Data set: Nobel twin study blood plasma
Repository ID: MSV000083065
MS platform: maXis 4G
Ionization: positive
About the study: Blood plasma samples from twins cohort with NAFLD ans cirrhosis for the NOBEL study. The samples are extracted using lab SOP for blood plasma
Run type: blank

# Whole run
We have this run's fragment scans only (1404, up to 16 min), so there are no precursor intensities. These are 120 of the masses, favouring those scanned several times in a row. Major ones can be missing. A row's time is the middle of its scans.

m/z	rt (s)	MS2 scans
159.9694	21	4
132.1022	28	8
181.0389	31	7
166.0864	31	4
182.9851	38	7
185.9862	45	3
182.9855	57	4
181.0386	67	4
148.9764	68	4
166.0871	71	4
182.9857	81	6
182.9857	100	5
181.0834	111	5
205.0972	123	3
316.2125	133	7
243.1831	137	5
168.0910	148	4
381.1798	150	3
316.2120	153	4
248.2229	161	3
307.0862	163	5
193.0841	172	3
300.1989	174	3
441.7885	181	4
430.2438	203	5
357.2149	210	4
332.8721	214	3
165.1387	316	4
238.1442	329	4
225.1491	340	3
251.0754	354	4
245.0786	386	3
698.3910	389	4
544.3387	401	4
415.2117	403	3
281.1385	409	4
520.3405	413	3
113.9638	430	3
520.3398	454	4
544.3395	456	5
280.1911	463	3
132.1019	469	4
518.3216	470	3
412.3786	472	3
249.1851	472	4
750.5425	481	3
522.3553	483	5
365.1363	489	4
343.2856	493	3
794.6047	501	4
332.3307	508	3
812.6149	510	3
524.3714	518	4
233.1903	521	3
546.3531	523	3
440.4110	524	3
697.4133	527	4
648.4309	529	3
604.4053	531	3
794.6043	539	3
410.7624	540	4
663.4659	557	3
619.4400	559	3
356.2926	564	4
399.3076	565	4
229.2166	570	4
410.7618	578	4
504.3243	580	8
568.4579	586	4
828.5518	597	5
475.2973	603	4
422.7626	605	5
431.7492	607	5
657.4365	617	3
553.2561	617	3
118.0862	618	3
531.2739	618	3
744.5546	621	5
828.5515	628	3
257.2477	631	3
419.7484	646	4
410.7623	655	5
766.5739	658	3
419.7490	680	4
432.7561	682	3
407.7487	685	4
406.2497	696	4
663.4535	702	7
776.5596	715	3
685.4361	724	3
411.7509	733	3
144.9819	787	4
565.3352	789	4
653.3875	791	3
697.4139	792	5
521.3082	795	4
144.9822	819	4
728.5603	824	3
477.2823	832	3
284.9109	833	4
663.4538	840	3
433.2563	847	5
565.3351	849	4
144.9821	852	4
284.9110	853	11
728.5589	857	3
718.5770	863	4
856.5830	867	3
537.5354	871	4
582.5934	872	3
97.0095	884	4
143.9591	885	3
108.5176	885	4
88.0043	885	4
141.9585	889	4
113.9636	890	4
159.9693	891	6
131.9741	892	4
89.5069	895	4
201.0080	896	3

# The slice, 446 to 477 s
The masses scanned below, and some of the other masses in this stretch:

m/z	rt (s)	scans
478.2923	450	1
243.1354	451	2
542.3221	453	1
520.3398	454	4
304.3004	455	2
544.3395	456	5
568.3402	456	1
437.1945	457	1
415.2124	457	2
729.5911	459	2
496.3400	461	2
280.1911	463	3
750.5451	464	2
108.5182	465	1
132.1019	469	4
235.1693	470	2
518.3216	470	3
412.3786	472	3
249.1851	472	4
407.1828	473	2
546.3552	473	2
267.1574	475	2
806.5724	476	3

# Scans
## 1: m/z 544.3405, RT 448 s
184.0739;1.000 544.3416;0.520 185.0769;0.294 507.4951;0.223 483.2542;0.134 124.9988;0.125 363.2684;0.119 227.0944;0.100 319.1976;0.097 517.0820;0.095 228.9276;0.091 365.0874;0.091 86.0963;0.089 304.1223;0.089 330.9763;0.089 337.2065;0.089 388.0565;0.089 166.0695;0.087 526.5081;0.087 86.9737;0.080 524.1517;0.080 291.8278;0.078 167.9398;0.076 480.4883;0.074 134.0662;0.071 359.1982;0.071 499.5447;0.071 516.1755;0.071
Tentatively the lipid LPC 20:4 (C28H50NO7P, [M+H]+). Confidence 0.61.
Peaks:
86.0963: C5H12N+
184.0739: C5H15NO4P+
359.1982: C18H32O5P+ (C10H19NO2 lost)
363.2684: C26H35O+
544.3416: C28H51NO7P+ (precursor)

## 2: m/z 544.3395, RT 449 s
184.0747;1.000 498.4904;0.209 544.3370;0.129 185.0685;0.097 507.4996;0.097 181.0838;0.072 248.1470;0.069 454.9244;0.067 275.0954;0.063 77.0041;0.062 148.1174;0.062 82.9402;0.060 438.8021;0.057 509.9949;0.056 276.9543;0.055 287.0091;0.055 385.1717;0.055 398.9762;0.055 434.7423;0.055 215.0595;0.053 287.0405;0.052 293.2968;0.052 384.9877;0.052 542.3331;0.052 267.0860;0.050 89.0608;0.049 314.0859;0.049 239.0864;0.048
C28H51NO7P+; most likely C28H50NO7P as [M+H]+. No structure assigned. Confidence 0.80. Class: Glycerophospholipids.
Peaks:
184.0747: C12H10NO+
239.0864: C19H11+

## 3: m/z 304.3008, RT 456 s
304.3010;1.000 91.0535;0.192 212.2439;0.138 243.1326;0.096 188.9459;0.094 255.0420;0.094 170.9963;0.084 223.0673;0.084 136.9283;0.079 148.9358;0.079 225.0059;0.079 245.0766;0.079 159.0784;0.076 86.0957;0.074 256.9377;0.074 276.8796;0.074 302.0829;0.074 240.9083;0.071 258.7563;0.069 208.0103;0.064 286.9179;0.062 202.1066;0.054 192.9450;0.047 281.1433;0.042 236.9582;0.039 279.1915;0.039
The ion is C21H38N+. A better scan would help confirm this.

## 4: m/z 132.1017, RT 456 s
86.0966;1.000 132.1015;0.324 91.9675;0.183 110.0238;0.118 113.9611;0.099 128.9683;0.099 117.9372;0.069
C6H14NO2+; most likely C6H13NO2 as [M+H]+. No structure assigned. Confidence 0.98. Class: Carboxylic acids and derivatives.
Chance of each structure for C6H13NO2 [M+H]+:
Isoleucine, CCC(C)C(N)C(=O)O, p=19%
Leucine, CC(C)CC(N)C(=O)O, p=5%
something else, p=76%
Peaks:
86.0966: C5H12N+ (CH2O2 lost)
132.1015: C6H14NO2+ (precursor)

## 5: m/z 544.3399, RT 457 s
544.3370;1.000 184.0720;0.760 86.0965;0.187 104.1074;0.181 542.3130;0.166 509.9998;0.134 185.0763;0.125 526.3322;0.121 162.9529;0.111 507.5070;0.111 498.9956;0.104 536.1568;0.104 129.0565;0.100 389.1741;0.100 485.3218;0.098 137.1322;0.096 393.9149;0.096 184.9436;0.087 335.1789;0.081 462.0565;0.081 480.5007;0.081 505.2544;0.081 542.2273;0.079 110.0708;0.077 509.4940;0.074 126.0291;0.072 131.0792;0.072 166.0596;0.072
lysophosphatidylcholine; LPC 20:4; C28H50NO7P; [M+H]+.
Peaks:
86.0965: C5H12N+
104.1074: C5H14NO+
129.0565: C9H7N+•
137.1322: C10H17+
389.1741: C18H30O7P+ (C10H21N lost)
544.3370: C28H51NO7P+ (precursor)

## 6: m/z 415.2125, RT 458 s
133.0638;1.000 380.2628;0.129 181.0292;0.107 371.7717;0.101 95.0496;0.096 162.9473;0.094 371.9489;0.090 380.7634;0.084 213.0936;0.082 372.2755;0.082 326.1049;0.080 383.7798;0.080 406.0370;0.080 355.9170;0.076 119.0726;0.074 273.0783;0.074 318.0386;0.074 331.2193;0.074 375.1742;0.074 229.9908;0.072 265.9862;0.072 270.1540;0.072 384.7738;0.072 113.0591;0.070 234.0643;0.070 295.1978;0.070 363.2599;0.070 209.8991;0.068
C24H31O6+; most likely C24H30O6 as [M+H]+. No structure assigned. A better scan would help confirm this. Confidence 0.73.
Chance of each structure for C24H30O6 [M+H]+:
CCc1ccc(C2OC3COC(c4ccc(CC)cc4)OC3C(C(O)CO)O2)cc1, p=23%
something else, p=77%
Peaks:
95.0496: C6H7O+
113.0591: C6H9O2+
133.0638: C9H9O+

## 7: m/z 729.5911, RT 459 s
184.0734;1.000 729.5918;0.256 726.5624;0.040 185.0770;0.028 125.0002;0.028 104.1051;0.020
SM 36:2;O2, C41H81N2O6P, [M+H]+; sphingomyelin by its class-specific fragments.
Peaks:
184.0734: C5H15NO4P+
729.5918: C41H82N2O6P+ (precursor)

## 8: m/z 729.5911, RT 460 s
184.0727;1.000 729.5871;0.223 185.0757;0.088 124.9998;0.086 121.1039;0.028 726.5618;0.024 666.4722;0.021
Lipid: SM 36:2;O2 (C41H81N2O6P, [M+H]+). Sum composition; the individual chains are not resolved.
Peaks:
124.9998: C2H6O4P+
184.0727: C5H15NO4P+
729.5871: C41H82N2O6P+ (precursor)

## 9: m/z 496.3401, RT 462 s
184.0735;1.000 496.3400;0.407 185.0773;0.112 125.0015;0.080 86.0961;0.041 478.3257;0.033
The ion is C24H51NO7P+. Confidence 0.99. Class: Glycerophospholipids.
Peaks:
86.0961: C5H12N+
184.0735: C5H15NO4P+
496.3400: C24H51NO7P+ (precursor)

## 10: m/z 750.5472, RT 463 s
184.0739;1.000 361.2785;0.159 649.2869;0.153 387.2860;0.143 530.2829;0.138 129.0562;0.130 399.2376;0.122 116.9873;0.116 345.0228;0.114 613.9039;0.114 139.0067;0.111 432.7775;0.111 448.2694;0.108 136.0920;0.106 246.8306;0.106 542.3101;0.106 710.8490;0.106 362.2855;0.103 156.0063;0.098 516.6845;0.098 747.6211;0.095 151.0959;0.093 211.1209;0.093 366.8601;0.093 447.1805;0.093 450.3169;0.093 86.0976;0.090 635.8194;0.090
Ion formula probably C43H77NO7P+. A better scan would help confirm this.

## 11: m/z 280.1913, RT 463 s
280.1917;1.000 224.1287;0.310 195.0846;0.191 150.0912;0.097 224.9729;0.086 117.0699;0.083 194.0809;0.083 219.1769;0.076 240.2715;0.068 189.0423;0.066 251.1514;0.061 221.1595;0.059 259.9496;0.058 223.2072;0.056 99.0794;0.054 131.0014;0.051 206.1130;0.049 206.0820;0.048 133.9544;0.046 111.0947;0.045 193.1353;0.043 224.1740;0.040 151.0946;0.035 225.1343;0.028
The ion is C16H26NO3+.

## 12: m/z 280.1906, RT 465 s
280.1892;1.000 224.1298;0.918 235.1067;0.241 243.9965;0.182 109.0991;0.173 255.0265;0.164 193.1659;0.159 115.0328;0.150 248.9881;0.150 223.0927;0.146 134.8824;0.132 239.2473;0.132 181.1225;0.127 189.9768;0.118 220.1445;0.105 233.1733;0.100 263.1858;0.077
The ion is C16H26NO3+. A better scan would help confirm this.

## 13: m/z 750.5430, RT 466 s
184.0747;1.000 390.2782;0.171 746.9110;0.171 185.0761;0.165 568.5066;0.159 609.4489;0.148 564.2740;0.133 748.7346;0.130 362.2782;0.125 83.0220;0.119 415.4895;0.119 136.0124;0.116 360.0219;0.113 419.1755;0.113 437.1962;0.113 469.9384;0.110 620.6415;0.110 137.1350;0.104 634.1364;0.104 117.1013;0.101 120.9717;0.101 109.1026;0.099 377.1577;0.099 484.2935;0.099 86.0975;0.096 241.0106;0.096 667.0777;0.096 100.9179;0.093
Ion formula probably C43H77NO7P+.

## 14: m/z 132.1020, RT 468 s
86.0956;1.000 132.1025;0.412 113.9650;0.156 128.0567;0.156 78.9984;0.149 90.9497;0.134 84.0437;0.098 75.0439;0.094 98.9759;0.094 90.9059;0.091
C6H14NO2+; most likely C6H13NO2 as [M+H]+. No structure assigned. Confidence 0.94. Class: Carboxylic acids and derivatives.
Chance of each structure for C6H13NO2 [M+H]+:
Leucine, CC(C)CC(N)C(=O)O, p=28%
Isoleucine, CCC(C)C(N)C(=O)O, p=6%
something else, p=66%
Peaks:
75.0439: C3H7O2+ (C3H7N lost)
84.0437: C4H6NO+
86.0956: C5H12N+ (CH2O2 lost)
132.1025: C6H14NO2+ (precursor)

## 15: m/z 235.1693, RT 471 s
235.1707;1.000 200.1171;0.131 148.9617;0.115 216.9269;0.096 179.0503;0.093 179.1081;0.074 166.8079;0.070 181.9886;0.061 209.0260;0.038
The ion is C15H23O2+. A better scan would help confirm this.

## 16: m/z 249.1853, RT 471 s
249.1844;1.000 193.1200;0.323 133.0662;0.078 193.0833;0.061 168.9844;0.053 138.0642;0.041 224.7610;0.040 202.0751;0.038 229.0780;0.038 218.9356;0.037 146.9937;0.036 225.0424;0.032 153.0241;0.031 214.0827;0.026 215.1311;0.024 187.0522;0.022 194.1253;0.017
The ion is C16H25O2+. A better scan would help confirm this.

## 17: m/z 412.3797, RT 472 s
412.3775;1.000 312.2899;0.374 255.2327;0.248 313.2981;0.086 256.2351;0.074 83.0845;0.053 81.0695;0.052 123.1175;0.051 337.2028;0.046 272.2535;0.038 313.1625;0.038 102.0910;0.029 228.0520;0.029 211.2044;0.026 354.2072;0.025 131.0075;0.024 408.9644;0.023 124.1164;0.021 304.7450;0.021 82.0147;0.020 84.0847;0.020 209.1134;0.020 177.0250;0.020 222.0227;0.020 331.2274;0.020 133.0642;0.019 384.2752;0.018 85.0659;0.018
Ion formula probably C25H50NO3+. Confidence 0.82.
Peaks:
81.0695: C6H9+
83.0845: C6H11+
102.0910: C5H12NO+
123.1175: C9H15+
133.0642: C9H9O+
255.2327: C16H31O2+ (C9H19NO lost)
312.2899: C19H38NO2+ (C6H12O lost)
412.3775: C25H50NO3+ (precursor)

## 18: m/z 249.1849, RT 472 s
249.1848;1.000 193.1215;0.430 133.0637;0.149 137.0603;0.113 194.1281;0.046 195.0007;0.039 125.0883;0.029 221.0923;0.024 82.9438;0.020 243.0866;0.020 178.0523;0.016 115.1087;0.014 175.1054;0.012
Ion formula probably C16H25O2+. A better scan would help confirm this. Confidence 0.78.
Peaks:
137.0603: C8H9O2+ (C8H16 lost)
193.1215: C12H17O2+ (C4H8 lost)
249.1848: C16H25O2+ (precursor)

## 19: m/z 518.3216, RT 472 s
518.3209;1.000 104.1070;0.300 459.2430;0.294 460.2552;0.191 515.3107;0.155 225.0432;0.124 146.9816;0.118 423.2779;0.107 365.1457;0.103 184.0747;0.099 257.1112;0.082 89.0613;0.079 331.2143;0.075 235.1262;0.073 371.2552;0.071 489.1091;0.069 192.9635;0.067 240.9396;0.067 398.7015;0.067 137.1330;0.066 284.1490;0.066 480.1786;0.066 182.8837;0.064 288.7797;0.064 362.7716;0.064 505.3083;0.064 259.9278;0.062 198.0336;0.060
Tentatively the lipid LPC 16:0 (C24H50NO7P, [M+Na]+).

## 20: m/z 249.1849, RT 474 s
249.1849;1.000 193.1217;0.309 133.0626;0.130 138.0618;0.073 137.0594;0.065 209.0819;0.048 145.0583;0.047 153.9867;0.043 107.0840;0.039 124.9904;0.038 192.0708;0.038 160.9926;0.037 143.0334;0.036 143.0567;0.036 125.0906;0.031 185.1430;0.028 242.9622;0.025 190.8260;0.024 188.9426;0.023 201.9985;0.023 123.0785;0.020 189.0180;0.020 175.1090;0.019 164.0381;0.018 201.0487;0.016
Ion formula probably C16H25O2+.

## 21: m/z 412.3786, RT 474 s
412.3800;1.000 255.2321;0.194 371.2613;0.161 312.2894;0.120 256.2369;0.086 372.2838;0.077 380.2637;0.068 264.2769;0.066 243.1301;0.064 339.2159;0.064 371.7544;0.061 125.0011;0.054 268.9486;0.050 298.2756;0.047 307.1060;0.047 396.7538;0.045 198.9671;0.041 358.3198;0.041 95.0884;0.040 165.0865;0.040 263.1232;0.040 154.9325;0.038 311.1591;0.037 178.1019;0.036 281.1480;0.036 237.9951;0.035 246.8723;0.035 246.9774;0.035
Ion formula probably C25H50NO3+.

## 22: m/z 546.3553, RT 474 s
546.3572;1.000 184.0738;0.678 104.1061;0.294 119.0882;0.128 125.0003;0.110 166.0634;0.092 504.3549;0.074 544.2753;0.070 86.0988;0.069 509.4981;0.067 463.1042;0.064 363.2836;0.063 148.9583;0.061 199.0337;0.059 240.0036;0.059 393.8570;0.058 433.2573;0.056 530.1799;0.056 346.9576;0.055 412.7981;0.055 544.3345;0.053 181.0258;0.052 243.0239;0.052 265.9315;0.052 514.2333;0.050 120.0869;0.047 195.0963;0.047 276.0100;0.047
[M+H]+ of LPC 20:3, C28H52NO7P (rule-based lipid annotation). The chain is known only by its carbons and double bonds.
Peaks:
104.1061: C5H14NO+
125.0003: C2H6O4P+
166.0634: C5H13NO3P+
181.0258: C5H10O5P+
184.0738: C5H15NO4P+
546.3572: C28H53NO7P+ (precursor)

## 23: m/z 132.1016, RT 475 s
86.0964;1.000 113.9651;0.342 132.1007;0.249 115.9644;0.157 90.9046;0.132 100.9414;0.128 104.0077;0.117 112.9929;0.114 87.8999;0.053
[M+H]+ of C6H13NO2; a weak lead is Leucine, CC(C)CC(N)C(=O)O or something close to it. A better scan would help confirm this. Confidence 0.56.
Peaks:
86.0964: C5H12N+ (CH2O2 lost)
132.1007: C6H14NO2+ (precursor)

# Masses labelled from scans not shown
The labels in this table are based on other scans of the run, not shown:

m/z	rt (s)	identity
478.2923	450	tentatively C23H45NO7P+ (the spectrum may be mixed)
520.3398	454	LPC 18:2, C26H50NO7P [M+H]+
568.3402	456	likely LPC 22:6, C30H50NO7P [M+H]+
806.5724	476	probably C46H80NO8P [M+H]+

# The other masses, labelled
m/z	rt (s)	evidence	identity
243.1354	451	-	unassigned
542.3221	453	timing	probably [M+Na]+ of the molecule that gives 520.3398 (LPC 18:2)
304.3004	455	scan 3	probably C21H38N+
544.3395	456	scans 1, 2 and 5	LPC 20:4, C28H50NO7P [M+H]+
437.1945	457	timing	probably [M+Na]+ of the molecule that gives 415.2124 (C24H30O6)
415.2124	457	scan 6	probably C24H30O6 [M+H]+
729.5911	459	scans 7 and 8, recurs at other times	SM 36:2;O2, C41H81N2O6P [M+H]+ (perhaps background, or a peak's tail)
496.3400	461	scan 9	C24H51NO7P+
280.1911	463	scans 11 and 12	probably C16H26NO3+
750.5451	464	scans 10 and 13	tentatively C43H77NO7P+
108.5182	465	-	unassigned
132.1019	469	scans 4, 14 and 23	tentatively Leucine or an isomer, C6H13NO2 [M+H]+
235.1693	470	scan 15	probably C15H23O2+
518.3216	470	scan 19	tentatively LPC 16:0, C24H50NO7P [M+Na]+
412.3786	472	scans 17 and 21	tentatively C25H50NO3+
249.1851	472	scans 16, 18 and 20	probably C16H25O2+
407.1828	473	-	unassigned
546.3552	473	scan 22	LPC 20:3, C28H52NO7P [M+H]+
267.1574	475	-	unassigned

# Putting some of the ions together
- At 454 s, 2 masses probably come from one molecule, LPC 18:2 (C26H50NO7P): 520.3398 [M+H]+ and 542.3221 [M+Na]+.
- At 457 s, 2 masses probably come from one molecule, C24H30O6: 415.2124 [M+H]+ and 437.1945 [M+Na]+.